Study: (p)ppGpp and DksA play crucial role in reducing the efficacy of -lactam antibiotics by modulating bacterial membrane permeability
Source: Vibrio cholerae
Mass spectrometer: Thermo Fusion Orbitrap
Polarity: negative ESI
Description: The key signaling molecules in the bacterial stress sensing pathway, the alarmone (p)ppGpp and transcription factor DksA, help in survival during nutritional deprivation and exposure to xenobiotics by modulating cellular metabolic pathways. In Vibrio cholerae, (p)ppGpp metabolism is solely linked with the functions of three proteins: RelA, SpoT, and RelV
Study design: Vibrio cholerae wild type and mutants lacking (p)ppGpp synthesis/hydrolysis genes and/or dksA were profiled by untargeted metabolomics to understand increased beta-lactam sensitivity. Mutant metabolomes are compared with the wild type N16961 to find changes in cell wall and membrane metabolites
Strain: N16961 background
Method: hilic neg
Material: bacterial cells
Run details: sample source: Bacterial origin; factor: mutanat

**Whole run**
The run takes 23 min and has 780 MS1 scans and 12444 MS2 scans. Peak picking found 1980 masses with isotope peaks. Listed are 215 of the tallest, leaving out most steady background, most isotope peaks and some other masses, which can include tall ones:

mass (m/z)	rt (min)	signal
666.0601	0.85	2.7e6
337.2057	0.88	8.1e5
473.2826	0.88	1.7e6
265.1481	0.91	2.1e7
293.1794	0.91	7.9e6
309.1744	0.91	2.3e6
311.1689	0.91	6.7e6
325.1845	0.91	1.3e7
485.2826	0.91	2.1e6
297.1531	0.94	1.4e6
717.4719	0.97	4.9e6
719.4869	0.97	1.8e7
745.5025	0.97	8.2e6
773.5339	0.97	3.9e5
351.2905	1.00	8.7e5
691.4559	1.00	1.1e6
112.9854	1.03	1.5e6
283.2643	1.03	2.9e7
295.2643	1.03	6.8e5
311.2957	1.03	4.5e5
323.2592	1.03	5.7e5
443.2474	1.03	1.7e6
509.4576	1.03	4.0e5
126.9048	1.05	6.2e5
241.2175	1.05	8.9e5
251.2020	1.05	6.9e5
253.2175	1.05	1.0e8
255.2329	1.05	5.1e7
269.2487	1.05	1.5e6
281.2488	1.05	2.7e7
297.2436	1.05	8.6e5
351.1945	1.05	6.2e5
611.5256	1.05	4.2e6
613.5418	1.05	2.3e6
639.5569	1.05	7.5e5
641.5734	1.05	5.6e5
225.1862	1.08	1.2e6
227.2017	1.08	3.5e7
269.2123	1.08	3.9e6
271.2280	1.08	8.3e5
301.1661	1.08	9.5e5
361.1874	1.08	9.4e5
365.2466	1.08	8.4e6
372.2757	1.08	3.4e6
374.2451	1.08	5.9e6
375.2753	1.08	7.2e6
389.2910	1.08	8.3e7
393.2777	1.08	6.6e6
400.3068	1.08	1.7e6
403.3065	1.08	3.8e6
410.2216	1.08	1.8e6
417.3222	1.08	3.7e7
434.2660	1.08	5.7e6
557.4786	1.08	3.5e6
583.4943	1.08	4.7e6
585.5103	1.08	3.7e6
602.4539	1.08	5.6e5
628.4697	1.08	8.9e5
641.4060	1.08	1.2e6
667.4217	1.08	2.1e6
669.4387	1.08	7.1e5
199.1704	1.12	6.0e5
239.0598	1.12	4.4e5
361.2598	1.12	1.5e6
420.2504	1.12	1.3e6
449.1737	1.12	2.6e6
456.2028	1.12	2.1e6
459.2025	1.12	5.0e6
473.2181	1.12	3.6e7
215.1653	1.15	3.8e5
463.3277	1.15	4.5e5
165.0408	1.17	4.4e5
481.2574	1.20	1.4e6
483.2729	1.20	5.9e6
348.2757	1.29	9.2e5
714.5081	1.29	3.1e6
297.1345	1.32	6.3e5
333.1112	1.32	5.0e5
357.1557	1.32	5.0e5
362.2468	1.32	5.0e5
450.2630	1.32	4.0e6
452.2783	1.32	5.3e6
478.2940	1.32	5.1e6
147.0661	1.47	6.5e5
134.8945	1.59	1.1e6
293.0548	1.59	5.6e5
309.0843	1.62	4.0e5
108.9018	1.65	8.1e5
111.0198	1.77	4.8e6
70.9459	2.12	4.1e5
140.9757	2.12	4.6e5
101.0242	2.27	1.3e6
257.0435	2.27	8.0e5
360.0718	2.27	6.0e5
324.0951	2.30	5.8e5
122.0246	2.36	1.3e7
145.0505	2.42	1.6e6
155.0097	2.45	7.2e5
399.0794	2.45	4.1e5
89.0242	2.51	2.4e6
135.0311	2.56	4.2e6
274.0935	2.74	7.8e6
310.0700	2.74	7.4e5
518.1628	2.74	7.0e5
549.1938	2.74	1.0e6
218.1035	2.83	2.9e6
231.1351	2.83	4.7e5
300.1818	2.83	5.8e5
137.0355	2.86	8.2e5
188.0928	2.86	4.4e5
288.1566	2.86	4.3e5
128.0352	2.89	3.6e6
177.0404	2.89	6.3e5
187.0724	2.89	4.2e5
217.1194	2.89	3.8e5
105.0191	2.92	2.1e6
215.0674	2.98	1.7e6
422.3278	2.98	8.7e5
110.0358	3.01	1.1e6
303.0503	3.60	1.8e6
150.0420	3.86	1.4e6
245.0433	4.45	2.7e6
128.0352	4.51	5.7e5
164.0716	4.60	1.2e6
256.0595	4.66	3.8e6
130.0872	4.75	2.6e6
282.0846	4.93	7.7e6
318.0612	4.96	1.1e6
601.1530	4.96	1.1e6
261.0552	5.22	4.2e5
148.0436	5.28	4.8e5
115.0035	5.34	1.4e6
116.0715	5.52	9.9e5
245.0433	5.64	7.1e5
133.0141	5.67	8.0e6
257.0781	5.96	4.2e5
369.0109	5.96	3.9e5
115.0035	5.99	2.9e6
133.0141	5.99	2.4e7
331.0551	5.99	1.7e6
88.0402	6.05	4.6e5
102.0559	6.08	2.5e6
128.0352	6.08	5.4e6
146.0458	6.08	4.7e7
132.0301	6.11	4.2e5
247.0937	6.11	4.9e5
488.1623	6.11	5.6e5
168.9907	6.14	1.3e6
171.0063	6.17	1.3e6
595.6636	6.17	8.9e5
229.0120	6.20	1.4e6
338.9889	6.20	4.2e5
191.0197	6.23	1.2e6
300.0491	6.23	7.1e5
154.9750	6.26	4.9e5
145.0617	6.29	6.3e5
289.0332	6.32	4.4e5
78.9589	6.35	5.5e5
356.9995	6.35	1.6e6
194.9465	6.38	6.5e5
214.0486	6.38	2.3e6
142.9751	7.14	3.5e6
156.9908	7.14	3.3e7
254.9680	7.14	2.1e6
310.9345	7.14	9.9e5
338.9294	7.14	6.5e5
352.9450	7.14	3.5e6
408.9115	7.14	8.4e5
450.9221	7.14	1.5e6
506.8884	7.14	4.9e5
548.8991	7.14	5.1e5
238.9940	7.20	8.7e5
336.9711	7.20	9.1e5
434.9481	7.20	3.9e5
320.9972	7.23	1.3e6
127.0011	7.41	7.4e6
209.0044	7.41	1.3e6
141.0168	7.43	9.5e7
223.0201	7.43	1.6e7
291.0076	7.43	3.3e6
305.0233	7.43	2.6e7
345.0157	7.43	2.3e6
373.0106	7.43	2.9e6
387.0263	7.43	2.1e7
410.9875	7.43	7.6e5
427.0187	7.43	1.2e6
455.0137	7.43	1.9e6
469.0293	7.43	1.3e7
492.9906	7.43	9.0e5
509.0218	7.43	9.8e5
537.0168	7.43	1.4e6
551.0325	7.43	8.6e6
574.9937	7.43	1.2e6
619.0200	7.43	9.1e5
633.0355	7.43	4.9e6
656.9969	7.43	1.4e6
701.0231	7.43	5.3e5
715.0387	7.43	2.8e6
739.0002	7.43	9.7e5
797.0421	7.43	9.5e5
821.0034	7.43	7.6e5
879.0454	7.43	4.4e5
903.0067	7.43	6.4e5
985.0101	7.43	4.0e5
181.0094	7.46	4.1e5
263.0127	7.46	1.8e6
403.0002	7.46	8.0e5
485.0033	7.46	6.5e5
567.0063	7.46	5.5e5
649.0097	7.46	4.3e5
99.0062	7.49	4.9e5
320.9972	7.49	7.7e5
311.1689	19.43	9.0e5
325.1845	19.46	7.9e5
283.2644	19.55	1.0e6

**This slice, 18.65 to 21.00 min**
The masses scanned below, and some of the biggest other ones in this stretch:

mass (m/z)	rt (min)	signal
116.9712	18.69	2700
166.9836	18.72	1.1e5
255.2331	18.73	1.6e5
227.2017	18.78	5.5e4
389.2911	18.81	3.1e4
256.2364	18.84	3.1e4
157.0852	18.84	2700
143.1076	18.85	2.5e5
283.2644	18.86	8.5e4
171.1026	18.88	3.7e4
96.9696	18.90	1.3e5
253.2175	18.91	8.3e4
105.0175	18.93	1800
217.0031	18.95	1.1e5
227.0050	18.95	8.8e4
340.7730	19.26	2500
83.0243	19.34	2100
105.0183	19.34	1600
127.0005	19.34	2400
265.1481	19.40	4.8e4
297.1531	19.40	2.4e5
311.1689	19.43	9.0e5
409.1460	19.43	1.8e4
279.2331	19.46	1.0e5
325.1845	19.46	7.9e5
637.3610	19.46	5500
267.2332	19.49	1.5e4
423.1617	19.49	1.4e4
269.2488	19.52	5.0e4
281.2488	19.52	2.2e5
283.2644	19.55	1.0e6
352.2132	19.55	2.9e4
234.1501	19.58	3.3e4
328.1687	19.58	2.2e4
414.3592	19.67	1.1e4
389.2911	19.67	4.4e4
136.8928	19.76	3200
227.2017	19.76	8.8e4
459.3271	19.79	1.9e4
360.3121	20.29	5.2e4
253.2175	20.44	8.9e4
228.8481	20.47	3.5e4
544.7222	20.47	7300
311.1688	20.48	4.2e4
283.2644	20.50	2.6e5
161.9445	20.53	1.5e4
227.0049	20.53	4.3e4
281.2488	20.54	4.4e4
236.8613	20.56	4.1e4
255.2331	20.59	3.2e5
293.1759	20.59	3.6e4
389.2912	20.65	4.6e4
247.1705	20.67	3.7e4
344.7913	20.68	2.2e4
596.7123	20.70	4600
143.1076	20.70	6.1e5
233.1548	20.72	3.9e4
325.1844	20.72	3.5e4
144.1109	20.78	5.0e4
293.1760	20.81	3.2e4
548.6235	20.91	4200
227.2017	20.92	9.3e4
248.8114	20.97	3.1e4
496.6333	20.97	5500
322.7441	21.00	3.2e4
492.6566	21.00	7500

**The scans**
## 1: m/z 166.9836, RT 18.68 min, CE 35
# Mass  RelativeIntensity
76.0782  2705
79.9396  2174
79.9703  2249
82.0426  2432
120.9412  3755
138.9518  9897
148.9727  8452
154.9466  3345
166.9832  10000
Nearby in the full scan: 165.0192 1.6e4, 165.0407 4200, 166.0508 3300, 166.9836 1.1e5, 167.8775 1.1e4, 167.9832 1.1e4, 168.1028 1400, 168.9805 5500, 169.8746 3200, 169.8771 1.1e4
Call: Likely inorganic or metal-containing ion. (p = 0.80)

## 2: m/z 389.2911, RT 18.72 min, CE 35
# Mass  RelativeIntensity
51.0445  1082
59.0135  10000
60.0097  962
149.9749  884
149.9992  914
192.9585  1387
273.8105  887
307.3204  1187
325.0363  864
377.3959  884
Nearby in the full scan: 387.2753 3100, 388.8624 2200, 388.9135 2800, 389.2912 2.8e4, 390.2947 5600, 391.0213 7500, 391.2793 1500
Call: Best ion formula, uncertain: C21H41O6-. (p = 0.89).
Peaks:
  59.0135 C2H3O2-

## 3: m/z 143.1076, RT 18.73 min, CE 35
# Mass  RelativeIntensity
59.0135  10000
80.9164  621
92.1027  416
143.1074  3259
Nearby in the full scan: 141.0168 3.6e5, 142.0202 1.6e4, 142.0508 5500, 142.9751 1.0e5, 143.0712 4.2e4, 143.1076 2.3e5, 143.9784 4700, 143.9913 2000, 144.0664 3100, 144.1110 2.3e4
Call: Ion C8H15O2-, likely [M-H]- of C8H16O2; structure open. (p = 0.83).
Peaks:
  59.0135 C2H3O2- (C6H12 lost)
  143.1074 precursor
Candidates for C8H16O2 [M-H]-, with the chance of each:
  Hexyl acetate, CCCCCCOC(C)=O: 0.25
  not listed: 0.75

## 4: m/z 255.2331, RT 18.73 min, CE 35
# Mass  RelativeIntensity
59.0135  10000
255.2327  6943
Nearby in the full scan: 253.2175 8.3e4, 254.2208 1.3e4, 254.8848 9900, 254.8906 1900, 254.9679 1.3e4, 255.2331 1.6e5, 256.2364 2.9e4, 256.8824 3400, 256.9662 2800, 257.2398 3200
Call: Ion C16H31O2-, likely [M-H]- of C16H32O2; structure open. This scan alone may not settle the call. (p = 0.87).
Peaks:
  59.0135 C2H3O2-
  255.2327 precursor
Candidates for C16H32O2 [M-H]-, with the chance of each:
  Tetradecyl acetate, CCCCCCCCCCCCCCOC(C)=O: 0.14
  tetradecan-2-yl acetate, CCCCCCCCCCCCC(C)OC(C)=O: 0.04
  tetradecan-5-yl acetate, CCCCCCCCCC(CCCC)OC(C)=O: 0.03
  tetradecan-6-yl acetate, CCCCCCCCC(CCCCC)OC(C)=O: 0.03
  not listed: 0.76

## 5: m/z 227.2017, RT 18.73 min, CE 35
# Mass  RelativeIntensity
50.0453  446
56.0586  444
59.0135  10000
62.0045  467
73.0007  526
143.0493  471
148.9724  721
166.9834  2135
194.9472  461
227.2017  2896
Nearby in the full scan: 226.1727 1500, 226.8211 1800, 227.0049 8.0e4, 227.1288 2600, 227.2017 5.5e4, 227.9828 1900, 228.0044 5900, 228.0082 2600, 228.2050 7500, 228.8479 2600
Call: The ion is C14H27O2-. This scan alone may not settle the call. (p = 0.98) The spectrum may be mixed.
Peaks:
  59.0135 C2H3O2-
  227.2017 precursor

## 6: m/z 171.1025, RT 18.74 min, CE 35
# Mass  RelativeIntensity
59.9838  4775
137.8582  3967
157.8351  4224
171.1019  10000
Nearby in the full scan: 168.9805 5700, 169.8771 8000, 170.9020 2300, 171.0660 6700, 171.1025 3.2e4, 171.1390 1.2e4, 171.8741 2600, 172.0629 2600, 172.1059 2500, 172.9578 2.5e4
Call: Best ion formula, uncertain: C9H15O3-.

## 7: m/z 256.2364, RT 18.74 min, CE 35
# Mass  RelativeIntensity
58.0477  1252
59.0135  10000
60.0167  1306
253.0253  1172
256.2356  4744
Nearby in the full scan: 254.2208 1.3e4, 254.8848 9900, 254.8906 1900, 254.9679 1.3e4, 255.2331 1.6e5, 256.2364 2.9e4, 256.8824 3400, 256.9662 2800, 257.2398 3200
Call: The ion is C16H31O2-. The selected precursor is its M+1 isotope peak. (p = 0.97)

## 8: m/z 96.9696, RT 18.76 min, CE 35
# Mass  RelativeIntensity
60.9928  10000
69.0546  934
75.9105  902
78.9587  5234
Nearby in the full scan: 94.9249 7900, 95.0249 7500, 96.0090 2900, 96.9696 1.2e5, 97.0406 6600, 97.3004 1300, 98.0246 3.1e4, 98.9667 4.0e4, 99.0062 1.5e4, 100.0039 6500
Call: Best ion formula, uncertain: CH2ClO3-. This scan alone may not settle the call. (p = 0.83).
Peaks:
  60.9928 CHO3- (HCl lost)
  78.9587 CClO2- (H2O lost)

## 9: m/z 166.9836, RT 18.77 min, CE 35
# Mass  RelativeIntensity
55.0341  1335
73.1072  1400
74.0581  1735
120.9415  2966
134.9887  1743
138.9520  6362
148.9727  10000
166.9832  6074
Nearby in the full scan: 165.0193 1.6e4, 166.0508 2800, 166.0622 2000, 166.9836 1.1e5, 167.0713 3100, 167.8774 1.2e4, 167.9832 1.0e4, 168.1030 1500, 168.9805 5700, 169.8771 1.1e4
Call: Likely inorganic or metal-containing ion. This scan alone may not settle the call. (p = 0.78)

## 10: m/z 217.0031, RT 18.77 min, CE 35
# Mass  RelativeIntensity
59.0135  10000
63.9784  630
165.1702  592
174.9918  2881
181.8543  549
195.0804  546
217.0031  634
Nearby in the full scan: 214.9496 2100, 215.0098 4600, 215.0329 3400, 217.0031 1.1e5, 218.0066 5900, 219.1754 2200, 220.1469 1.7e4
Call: Losses from the precursor: C2H2O to 174.9918.

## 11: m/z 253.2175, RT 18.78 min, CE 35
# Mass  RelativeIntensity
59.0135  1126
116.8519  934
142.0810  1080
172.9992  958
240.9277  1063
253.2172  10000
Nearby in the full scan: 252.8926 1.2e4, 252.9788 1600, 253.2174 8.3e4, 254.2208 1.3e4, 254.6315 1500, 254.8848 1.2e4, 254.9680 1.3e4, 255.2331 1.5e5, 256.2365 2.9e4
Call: Best ion formula, uncertain: C16H29O2-.

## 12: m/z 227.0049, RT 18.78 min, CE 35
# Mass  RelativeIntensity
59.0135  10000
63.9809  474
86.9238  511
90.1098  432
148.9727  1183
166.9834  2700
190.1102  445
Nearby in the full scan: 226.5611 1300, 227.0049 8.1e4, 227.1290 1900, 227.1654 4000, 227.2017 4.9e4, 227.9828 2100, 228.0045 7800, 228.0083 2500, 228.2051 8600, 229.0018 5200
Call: Losses from the precursor: C2H4O2 to 166.9834. Tentative formulas, best first: C6H11O5S2- 0.50. Top candidate: [M-H]- of C6H12O5S2. Under C6H11O5S2-: fragment formulas: 166.9834 C4H7O3S2-, 148.9727 C4H5O2S2-, 59.0135 C2H3O2-.

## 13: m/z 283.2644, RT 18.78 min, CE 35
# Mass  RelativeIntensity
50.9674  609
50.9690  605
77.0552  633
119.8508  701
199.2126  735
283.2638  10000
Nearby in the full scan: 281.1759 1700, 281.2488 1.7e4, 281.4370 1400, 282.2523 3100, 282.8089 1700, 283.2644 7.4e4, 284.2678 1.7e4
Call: Best ion formula, uncertain: C18H35O2-.

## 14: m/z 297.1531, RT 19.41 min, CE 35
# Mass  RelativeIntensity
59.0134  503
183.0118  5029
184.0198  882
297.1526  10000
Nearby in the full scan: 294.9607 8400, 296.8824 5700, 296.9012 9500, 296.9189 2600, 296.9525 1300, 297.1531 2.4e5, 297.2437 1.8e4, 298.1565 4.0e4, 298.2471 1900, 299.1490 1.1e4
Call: Ion C16H25O3S-, likely [M-H]- of C16H26O3S; structure open. (p = 0.97). Class: Benzene and substituted derivatives.
Peaks:
  59.0134 C2H3O2-
  183.0118 C8H7O3S-
  184.0198 C8H8O3S-•
  297.1526 precursor
Candidates for C16H26O3S [M-H]-, with the chance of each:
  4-decan-3-ylbenzenesulfonic acid, CCCCCCCC(CC)c1ccc(S(=O)(=O)O)cc1: 0.04
  C10-LAS, CCCCCCC(CCC)c1ccc(S(=O)(=O)O)cc1: 0.04
  4-decan-2-ylbenzenesulfonic acid, CCCCCCCCC(C)c1ccc(S(=O)(=O)O)cc1: 0.03
  not listed: 0.89

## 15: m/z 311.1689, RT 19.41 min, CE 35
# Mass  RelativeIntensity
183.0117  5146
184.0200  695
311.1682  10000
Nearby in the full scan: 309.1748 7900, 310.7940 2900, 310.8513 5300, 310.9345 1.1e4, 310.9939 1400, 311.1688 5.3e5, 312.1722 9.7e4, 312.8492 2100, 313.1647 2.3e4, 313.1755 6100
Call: Ion C17H27O3S-, likely [M-H]- of C17H28O3S; structure open. (p = 0.99).
Peaks:
  183.0117 C8H7O3S-
  184.0200 C8H8O3S-•
  311.1682 precursor
Candidates for C17H28O3S [M-H]-, with the chance of each:
  4-undecan-3-ylbenzenesulfonic acid, CCCCCCCCC(CC)c1ccc(S(=O)(=O)O)cc1: 0.13
  4-undecan-6-ylbenzenesulfonic acid, CCCCCC(CCCCC)c1ccc(S(=O)(=O)O)cc1: 0.11
  C11-LAS, CCCCCCC(CCCC)c1ccc(S(=O)(=O)O)cc1: 0.07
  4-undecan-2-ylbenzenesulfonic acid, CCCCCCCCCC(C)c1ccc(S(=O)(=O)O)cc1: 0.07
  not listed: 0.62

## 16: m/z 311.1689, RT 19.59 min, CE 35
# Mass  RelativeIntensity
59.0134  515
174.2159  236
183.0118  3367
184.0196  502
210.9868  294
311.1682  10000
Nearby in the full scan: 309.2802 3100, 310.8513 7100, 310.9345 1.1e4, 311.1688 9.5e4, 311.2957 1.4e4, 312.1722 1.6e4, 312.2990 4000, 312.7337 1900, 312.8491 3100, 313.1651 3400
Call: Ion C17H27O3S-, likely [M-H]- of C17H28O3S; structure open. (p = 0.74).
Peaks:
  59.0134 C2H3O2-
  183.0118 C8H7O3S-
  184.0196 C8H8O3S-•
  311.1682 precursor
Candidates for C17H28O3S [M-H]-, with the chance of each:
  4-undecan-3-ylbenzenesulfonic acid, CCCCCCCCC(CC)c1ccc(S(=O)(=O)O)cc1: 0.18
  4-undecylbenzenesulfonic acid, CCCCCCCCCCCc1ccc(S(=O)(=O)O)cc1: 0.09
  4-undecan-2-ylbenzenesulfonic acid, CCCCCCCCCC(C)c1ccc(S(=O)(=O)O)cc1: 0.05
  C11-LAS, CCCCCCC(CCCC)c1ccc(S(=O)(=O)O)cc1: 0.04
  not listed: 0.64

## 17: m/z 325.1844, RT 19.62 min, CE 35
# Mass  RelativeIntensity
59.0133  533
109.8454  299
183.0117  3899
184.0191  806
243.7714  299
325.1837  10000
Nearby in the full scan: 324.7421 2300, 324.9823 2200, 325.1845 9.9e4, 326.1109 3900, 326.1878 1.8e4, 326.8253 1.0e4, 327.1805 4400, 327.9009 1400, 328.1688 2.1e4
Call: Ion C18H29O3S-, likely [M-H]- of C18H30O3S; structure open. (p = 0.96).
Peaks:
  59.0133 C2H3O2-
  183.0117 C8H7O3S-
  184.0191 C8H8O3S-•
  325.1837 precursor
Candidates for C18H30O3S [M-H]-, with the chance of each:
  4-dodecan-3-ylbenzenesulfonic acid, CCCCCCCCCC(CC)c1ccc(S(=O)(=O)O)cc1: 0.17
  4-dodecan-2-ylbenzenesulfonic acid, CCCCCCCCCCC(C)c1ccc(S(=O)(=O)O)cc1: 0.11
  Dodecylbenzenesulfonic acid, CCCCCCCCCCCCc1ccc(S(=O)(=O)O)cc1: 0.11
  4-dodecan-4-ylbenzenesulfonic acid, CCCCCCCCC(CCC)c1ccc(S(=O)(=O)O)cc1: 0.04
  4-dodecan-5-ylbenzenesulfonic acid, CCCCCCCC(CCCC)c1ccc(S(=O)(=O)O)cc1: 0.03
  not listed: 0.54

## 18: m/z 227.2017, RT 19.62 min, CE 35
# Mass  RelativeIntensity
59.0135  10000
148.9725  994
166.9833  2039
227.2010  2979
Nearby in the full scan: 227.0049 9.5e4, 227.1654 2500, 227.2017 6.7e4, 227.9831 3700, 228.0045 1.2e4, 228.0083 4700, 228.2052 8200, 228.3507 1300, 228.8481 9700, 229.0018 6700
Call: The ion is C14H27O2-. (p = 1.00). Class: Fatty Acyls.
Peaks:
  59.0135 C2H3O2-
  227.2010 precursor

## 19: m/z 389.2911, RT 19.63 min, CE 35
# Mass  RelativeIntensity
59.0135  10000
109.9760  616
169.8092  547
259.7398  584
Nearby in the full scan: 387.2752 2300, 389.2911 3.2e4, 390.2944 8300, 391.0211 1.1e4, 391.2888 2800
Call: The ion is C21H41O6-. (p = 0.96).
Peaks:
  59.0135 C2H3O2-

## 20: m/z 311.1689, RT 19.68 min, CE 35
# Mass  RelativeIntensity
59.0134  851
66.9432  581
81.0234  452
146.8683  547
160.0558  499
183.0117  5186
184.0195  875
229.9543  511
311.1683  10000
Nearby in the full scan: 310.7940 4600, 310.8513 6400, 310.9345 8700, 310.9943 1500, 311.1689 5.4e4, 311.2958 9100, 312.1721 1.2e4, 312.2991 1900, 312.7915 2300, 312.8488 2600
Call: Ion C17H27O3S-, likely [M-H]- of C17H28O3S; structure open. (p = 0.93). Class: Benzene and substituted derivatives.
Peaks:
  59.0134 C2H3O2-
  183.0117 C8H7O3S-
  184.0195 C8H8O3S-•
  311.1683 precursor
Candidates for C17H28O3S [M-H]-, with the chance of each:
  4-undecan-3-ylbenzenesulfonic acid, CCCCCCCCC(CC)c1ccc(S(=O)(=O)O)cc1: 0.13
  4-undecan-6-ylbenzenesulfonic acid, CCCCCC(CCCCC)c1ccc(S(=O)(=O)O)cc1: 0.11
  C11-LAS, CCCCCCC(CCCC)c1ccc(S(=O)(=O)O)cc1: 0.07
  4-undecan-2-ylbenzenesulfonic acid, CCCCCCCCCC(C)c1ccc(S(=O)(=O)O)cc1: 0.07
  not listed: 0.62

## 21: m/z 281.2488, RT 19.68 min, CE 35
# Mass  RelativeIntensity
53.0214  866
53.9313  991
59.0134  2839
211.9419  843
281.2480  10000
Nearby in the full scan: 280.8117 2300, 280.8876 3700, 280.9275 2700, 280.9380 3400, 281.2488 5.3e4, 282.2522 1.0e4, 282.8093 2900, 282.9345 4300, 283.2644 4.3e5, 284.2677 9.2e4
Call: The ion is C18H33O2-. (p = 0.91).
Peaks:
  59.0134 C2H3O2-
  281.2480 precursor
Candidates for C18H34O2 [M-H]-, with the chance of each:
  11E-Hexadecenyl acetate, CCCCC=CCCCCCCCCCCOC(C)=O: 0.07
  7-Hexadecenyl acetate, CCCCCCCCC=CCCCCCCOC(C)=O: 0.06
  not listed: 0.87

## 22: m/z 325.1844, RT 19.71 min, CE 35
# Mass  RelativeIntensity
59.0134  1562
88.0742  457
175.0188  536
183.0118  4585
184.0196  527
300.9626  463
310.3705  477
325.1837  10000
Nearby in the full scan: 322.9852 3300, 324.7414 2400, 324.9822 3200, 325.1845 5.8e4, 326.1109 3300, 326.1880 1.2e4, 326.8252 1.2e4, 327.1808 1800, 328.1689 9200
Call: Ion C18H29O3S-, likely [M-H]- of C18H30O3S; structure open. (p = 0.80). Class: Benzene and substituted derivatives.
Peaks:
  59.0134 C2H3O2-
  183.0118 C8H7O3S-
  184.0196 C8H8O3S-•
  325.1837 precursor
Candidates for C18H30O3S [M-H]-, with the chance of each:
  4-dodecan-3-ylbenzenesulfonic acid, CCCCCCCCCC(CC)c1ccc(S(=O)(=O)O)cc1: 0.14
  4-dodecan-2-ylbenzenesulfonic acid, CCCCCCCCCCC(C)c1ccc(S(=O)(=O)O)cc1: 0.08
  Dodecylbenzenesulfonic acid, CCCCCCCCCCCCc1ccc(S(=O)(=O)O)cc1: 0.06
  4-dodecan-4-ylbenzenesulfonic acid, CCCCCCCCC(CCC)c1ccc(S(=O)(=O)O)cc1: 0.04
  4-dodecan-5-ylbenzenesulfonic acid, CCCCCCCC(CCCC)c1ccc(S(=O)(=O)O)cc1: 0.04
  not listed: 0.64

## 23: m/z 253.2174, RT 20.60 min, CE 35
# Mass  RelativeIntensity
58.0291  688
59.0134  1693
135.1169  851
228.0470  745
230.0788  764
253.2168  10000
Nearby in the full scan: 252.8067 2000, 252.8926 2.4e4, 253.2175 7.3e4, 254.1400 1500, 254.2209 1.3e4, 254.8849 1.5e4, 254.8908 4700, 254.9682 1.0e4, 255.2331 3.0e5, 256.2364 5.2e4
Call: The ion is C16H29O2-. (p = 1.00).
Peaks:
  59.0134 C2H3O2-
  135.1169 C10H15-
  253.2168 precursor
Candidates for C16H30O2 [M-H]-, with the chance of each:
  11Z-Tetradecenyl acetate, CCC=CCCCCCCCCCCOC(C)=O: 0.25
  not listed: 0.75

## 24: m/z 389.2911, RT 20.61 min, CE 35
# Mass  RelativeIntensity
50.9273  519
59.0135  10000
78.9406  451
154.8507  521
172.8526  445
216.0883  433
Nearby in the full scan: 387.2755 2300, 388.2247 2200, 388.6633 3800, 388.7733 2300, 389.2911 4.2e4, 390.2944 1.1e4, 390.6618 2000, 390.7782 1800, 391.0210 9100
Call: Best ion formula, uncertain: C21H41O6-. (p = 0.80).
Peaks:
  59.0135 C2H3O2-

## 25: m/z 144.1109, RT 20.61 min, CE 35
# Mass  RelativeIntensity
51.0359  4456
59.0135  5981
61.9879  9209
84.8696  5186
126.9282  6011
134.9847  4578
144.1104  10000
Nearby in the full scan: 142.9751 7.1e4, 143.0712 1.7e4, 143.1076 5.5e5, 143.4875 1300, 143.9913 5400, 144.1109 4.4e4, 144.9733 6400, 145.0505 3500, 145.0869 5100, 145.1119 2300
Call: Best ion formula, uncertain: C8H15O2-. The selected precursor is its M+1 isotope peak.

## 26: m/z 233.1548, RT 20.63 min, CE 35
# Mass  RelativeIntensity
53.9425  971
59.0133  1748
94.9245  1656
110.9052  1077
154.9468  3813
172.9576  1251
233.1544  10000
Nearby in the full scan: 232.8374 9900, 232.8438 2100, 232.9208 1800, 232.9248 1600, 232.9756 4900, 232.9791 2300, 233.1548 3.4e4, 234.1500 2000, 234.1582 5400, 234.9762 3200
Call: Best ion formula, uncertain: C15H21O2-. This scan alone may not settle the call.

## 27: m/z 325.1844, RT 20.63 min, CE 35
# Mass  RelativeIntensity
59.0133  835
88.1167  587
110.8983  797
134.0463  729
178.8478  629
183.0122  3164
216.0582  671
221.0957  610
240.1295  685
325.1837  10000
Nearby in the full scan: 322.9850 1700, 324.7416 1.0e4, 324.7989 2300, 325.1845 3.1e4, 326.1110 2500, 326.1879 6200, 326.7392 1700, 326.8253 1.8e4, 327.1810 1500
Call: Best ion formula, uncertain: C18H29O3S-.

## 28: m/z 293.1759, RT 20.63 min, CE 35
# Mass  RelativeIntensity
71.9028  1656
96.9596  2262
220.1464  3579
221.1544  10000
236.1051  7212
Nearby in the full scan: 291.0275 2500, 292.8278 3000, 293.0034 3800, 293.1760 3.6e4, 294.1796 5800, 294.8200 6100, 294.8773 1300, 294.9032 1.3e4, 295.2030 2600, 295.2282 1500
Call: The ion is C17H25O4-. (p = 1.00).
Peaks:
  220.1464 C14H20O2-•
  221.1544 C14H21O2- (C3H4O2 lost)
  236.1051 C13H16O4-•

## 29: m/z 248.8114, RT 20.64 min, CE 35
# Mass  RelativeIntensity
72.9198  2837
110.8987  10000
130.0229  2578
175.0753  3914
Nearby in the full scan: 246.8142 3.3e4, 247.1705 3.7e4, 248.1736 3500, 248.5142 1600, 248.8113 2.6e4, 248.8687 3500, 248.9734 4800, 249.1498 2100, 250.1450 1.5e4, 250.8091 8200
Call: Likely inorganic or metal-containing ion. This scan alone may not settle the call. (p = 0.78)

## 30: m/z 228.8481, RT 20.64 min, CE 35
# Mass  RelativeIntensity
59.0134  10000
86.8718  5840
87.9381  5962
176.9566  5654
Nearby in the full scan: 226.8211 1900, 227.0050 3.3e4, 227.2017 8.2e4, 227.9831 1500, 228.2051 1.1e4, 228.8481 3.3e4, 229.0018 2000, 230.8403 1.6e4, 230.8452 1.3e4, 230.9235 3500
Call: Likely inorganic or metal-containing ion. (p = 0.65)

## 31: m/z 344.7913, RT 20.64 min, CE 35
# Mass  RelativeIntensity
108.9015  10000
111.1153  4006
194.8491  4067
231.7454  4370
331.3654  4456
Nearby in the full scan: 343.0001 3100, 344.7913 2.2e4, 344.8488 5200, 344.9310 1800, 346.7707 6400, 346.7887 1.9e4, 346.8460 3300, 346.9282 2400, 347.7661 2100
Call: Likely inorganic or metal-containing ion. (p = 0.65)

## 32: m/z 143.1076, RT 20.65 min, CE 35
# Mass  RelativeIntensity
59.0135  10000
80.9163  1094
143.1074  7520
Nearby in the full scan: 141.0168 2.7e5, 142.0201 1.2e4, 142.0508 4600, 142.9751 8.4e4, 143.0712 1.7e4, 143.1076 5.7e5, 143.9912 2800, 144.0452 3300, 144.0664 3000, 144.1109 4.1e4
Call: Ion C8H15O2-, likely [M-H]- of C8H16O2; structure open. This scan alone may not settle the call. (p = 0.70).
Peaks:
  59.0135 C2H3O2- (C6H12 lost)
  143.1074 precursor
Candidates for C8H16O2 [M-H]-, with the chance of each:
  Hexyl acetate, CCCCCCOC(C)=O: 0.22
  not listed: 0.78

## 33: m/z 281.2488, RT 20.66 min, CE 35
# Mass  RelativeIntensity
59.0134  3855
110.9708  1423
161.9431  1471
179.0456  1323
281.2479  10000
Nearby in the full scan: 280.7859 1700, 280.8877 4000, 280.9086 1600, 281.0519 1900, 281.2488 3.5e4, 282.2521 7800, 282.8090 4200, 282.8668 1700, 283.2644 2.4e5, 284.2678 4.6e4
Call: Best ion formula, uncertain: C18H33O2-.

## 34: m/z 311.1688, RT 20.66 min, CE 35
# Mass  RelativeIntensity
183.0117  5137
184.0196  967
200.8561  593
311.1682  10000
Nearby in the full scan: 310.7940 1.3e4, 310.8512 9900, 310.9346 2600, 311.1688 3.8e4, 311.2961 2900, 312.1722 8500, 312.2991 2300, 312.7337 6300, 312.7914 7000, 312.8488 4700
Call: Ion C17H27O3S-, likely [M-H]- of C17H28O3S; structure open. This scan alone may not settle the call. (p = 0.93).
Peaks:
  183.0117 C8H7O3S-
  184.0196 C8H8O3S-•
  311.1682 precursor
Candidates for C17H28O3S [M-H]-, with the chance of each:
  4-undecan-3-ylbenzenesulfonic acid, CCCCCCCCC(CC)c1ccc(S(=O)(=O)O)cc1: 0.12
  4-undecan-6-ylbenzenesulfonic acid, CCCCCC(CCCCC)c1ccc(S(=O)(=O)O)cc1: 0.10
  C11-LAS, CCCCCCC(CCCC)c1ccc(S(=O)(=O)O)cc1: 0.06
  4-undecan-2-ylbenzenesulfonic acid, CCCCCCCCCC(C)c1ccc(S(=O)(=O)O)cc1: 0.06
  not listed: 0.66

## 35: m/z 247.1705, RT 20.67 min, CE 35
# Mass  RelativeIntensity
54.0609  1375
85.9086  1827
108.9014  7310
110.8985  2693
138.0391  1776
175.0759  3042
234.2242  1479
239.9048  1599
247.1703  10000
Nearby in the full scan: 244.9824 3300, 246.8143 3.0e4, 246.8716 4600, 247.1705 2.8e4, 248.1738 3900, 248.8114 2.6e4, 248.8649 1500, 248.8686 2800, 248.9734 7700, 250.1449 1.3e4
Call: Best ion formula, uncertain: C16H23O2-. This scan alone may not settle the call. Much of the strong signal is not assigned to this ion. The spectrum may be mixed.

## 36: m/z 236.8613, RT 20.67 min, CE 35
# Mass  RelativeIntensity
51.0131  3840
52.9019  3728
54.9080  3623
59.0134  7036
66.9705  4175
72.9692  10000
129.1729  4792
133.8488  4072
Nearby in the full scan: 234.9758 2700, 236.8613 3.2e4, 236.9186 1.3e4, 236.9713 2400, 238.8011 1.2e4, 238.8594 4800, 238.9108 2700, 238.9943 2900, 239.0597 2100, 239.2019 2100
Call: Likely inorganic or metal-containing ion. (p = 0.65)

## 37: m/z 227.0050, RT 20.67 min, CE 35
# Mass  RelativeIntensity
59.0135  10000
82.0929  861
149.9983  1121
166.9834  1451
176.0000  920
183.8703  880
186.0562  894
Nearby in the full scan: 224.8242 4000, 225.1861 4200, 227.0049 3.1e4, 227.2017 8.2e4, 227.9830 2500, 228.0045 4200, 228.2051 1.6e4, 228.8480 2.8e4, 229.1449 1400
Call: Tentative formulas, best first: C6H11O5S2- 0.38. The spectrum may be mixed.

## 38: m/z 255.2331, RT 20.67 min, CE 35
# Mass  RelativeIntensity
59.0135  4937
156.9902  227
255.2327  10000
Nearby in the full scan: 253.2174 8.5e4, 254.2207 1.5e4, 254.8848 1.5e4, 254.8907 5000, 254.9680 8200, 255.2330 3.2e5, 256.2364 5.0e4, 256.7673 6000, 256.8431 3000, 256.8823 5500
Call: The ion is C16H31O2-. (p = 0.98).
Peaks:
  59.0135 C2H3O2-
  255.2327 precursor
Candidates for C16H32O2 [M-H]-, with the chance of each:
  tetradecan-7-yl acetate, CCCCCCCC(CCCCCC)OC(C)=O: 0.14
  tetradecan-2-yl acetate, CCCCCCCCCCCCC(C)OC(C)=O: 0.11
  tetradecan-6-yl acetate, CCCCCCCCC(CCCCC)OC(C)=O: 0.11
  tetradecan-4-yl acetate, CCCCCCCCCCC(CCC)OC(C)=O: 0.07
  tetradecan-5-yl acetate, CCCCCCCCCC(CCCC)OC(C)=O: 0.03
  not listed: 0.54

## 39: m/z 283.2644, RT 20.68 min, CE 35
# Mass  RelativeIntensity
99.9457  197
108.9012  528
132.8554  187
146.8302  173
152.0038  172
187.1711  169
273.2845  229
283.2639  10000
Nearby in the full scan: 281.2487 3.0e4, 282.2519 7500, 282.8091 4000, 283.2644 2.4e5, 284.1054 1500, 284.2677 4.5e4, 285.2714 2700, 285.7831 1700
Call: Best ion formula, uncertain: C18H35O2-.

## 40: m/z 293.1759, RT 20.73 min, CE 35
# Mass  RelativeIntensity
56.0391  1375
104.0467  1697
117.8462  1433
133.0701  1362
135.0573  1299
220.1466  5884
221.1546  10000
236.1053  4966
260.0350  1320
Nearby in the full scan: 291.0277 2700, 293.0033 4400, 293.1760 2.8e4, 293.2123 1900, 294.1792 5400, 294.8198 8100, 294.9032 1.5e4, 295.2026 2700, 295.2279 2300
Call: The ion is C17H25O4-. (p = 1.00).
Peaks:
  220.1466 C14H20O2-•
  221.1546 C14H21O2- (C3H4O2 lost)
  236.1053 C13H16O4-•

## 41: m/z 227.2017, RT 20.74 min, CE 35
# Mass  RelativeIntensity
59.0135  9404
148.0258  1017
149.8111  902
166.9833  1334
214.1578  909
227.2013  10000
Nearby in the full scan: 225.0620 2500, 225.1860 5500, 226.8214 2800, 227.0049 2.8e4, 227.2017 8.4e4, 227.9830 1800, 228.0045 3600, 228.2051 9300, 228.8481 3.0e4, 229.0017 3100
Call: The ion is C14H27O2-. (p = 1.00).
Peaks:
  59.0135 C2H3O2-
  227.2013 precursor

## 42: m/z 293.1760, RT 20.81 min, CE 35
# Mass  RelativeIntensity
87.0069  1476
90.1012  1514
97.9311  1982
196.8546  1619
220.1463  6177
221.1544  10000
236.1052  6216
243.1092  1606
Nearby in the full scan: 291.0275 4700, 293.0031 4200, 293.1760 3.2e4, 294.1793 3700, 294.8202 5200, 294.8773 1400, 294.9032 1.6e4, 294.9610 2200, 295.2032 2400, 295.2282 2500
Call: The ion is C17H25O4-. (p = 1.00).
Peaks:
  220.1463 C14H20O2-•
  221.1544 C14H21O2- (C3H4O2 lost)
  236.1052 C13H16O4-•

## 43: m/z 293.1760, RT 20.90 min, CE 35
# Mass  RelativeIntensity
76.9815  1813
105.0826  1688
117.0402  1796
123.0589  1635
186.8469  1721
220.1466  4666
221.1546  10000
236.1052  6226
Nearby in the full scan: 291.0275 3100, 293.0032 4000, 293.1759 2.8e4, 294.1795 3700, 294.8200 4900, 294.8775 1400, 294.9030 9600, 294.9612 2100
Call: The ion is C17H25O4-. (p = 1.00).
Peaks:
  220.1466 C14H20O2-•
  221.1546 C14H21O2- (C3H4O2 lost)
  236.1052 C13H16O4-•

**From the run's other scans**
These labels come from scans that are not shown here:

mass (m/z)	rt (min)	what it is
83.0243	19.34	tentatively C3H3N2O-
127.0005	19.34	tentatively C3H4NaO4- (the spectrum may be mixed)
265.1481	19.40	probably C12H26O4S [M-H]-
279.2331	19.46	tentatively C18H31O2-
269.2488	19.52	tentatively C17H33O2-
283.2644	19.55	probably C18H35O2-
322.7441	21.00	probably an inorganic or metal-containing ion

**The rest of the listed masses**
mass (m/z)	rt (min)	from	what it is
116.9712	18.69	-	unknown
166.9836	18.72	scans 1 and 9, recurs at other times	probably an inorganic or metal-containing ion (perhaps background, or a peak's tail)
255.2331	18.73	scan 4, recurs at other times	probably C16H32O2 [M-H]- (perhaps background, or a peak's tail)
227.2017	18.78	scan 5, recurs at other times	probably C14H27O2- (the spectrum may be mixed) (perhaps background, or a peak's tail)
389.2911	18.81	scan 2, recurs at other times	tentatively C21H41O6- (perhaps background, or a peak's tail)
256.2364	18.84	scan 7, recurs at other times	perhaps an isotope peak of C16H31O2- (perhaps background, or a peak's tail)
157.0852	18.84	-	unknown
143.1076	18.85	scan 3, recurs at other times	probably C8H16O2 [M-H]- (perhaps background, or a peak's tail)
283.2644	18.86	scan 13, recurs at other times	tentatively C18H35O2- (perhaps background, or a peak's tail)
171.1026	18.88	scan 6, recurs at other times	tentatively C9H15O3- (perhaps background, or a peak's tail)
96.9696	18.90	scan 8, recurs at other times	tentatively CH2ClO3- (perhaps background, or a peak's tail)
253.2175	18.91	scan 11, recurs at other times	tentatively C16H29O2- (perhaps background, or a peak's tail)
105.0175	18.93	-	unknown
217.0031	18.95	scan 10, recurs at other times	unknown (perhaps background, or a peak's tail)
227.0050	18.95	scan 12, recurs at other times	unknown (perhaps background, or a peak's tail)
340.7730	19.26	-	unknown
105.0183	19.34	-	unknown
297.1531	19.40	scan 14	probably C16H26O3S [M-H]-
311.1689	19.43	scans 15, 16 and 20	probably C17H28O3S [M-H]-
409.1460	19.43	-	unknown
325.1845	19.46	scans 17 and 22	probably C18H30O3S [M-H]-
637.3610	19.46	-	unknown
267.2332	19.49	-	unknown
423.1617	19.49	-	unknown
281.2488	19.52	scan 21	C18H33O2-
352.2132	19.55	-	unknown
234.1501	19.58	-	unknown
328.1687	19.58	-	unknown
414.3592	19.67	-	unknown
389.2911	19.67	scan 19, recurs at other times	C21H41O6- (perhaps background, or a peak's tail)
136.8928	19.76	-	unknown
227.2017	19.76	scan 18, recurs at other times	C14H27O2- (perhaps background, or a peak's tail)
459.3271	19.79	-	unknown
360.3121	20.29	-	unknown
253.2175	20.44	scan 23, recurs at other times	C16H29O2- (perhaps background, or a peak's tail)
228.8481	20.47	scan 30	probably an inorganic or metal-containing ion
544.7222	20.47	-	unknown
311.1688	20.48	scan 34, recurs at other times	probably C17H28O3S [M-H]- (perhaps background, or a peak's tail)
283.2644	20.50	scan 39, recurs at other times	tentatively C18H35O2- (perhaps background, or a peak's tail)
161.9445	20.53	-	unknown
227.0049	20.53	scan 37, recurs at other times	unknown (perhaps background, or a peak's tail)
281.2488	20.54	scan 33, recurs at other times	tentatively C18H33O2- (perhaps background, or a peak's tail)
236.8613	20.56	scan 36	probably an inorganic or metal-containing ion
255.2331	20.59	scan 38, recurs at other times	C16H31O2- (perhaps background, or a peak's tail)
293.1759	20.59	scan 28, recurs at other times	C17H25O4- (perhaps background, or a peak's tail)
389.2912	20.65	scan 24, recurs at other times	tentatively C21H41O6- (perhaps background, or a peak's tail)
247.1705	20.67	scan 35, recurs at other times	tentatively C16H23O2- (the spectrum may be mixed) (perhaps background, or a peak's tail)
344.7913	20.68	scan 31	probably an inorganic or metal-containing ion
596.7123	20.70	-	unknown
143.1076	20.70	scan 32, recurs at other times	probably C8H16O2 [M-H]- (perhaps background, or a peak's tail)
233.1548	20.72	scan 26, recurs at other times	tentatively C15H21O2- (perhaps background, or a peak's tail)
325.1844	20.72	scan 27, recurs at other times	tentatively C18H29O3S- (perhaps background, or a peak's tail)
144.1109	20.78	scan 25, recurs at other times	perhaps an isotope peak of C8H15O2- (perhaps background, or a peak's tail)
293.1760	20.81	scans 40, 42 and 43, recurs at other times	C17H25O4- (perhaps background, or a peak's tail)
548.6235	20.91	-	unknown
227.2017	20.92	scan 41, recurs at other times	C14H27O2- (perhaps background, or a peak's tail)
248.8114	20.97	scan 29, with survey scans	probably an isotope peak of 246.8142
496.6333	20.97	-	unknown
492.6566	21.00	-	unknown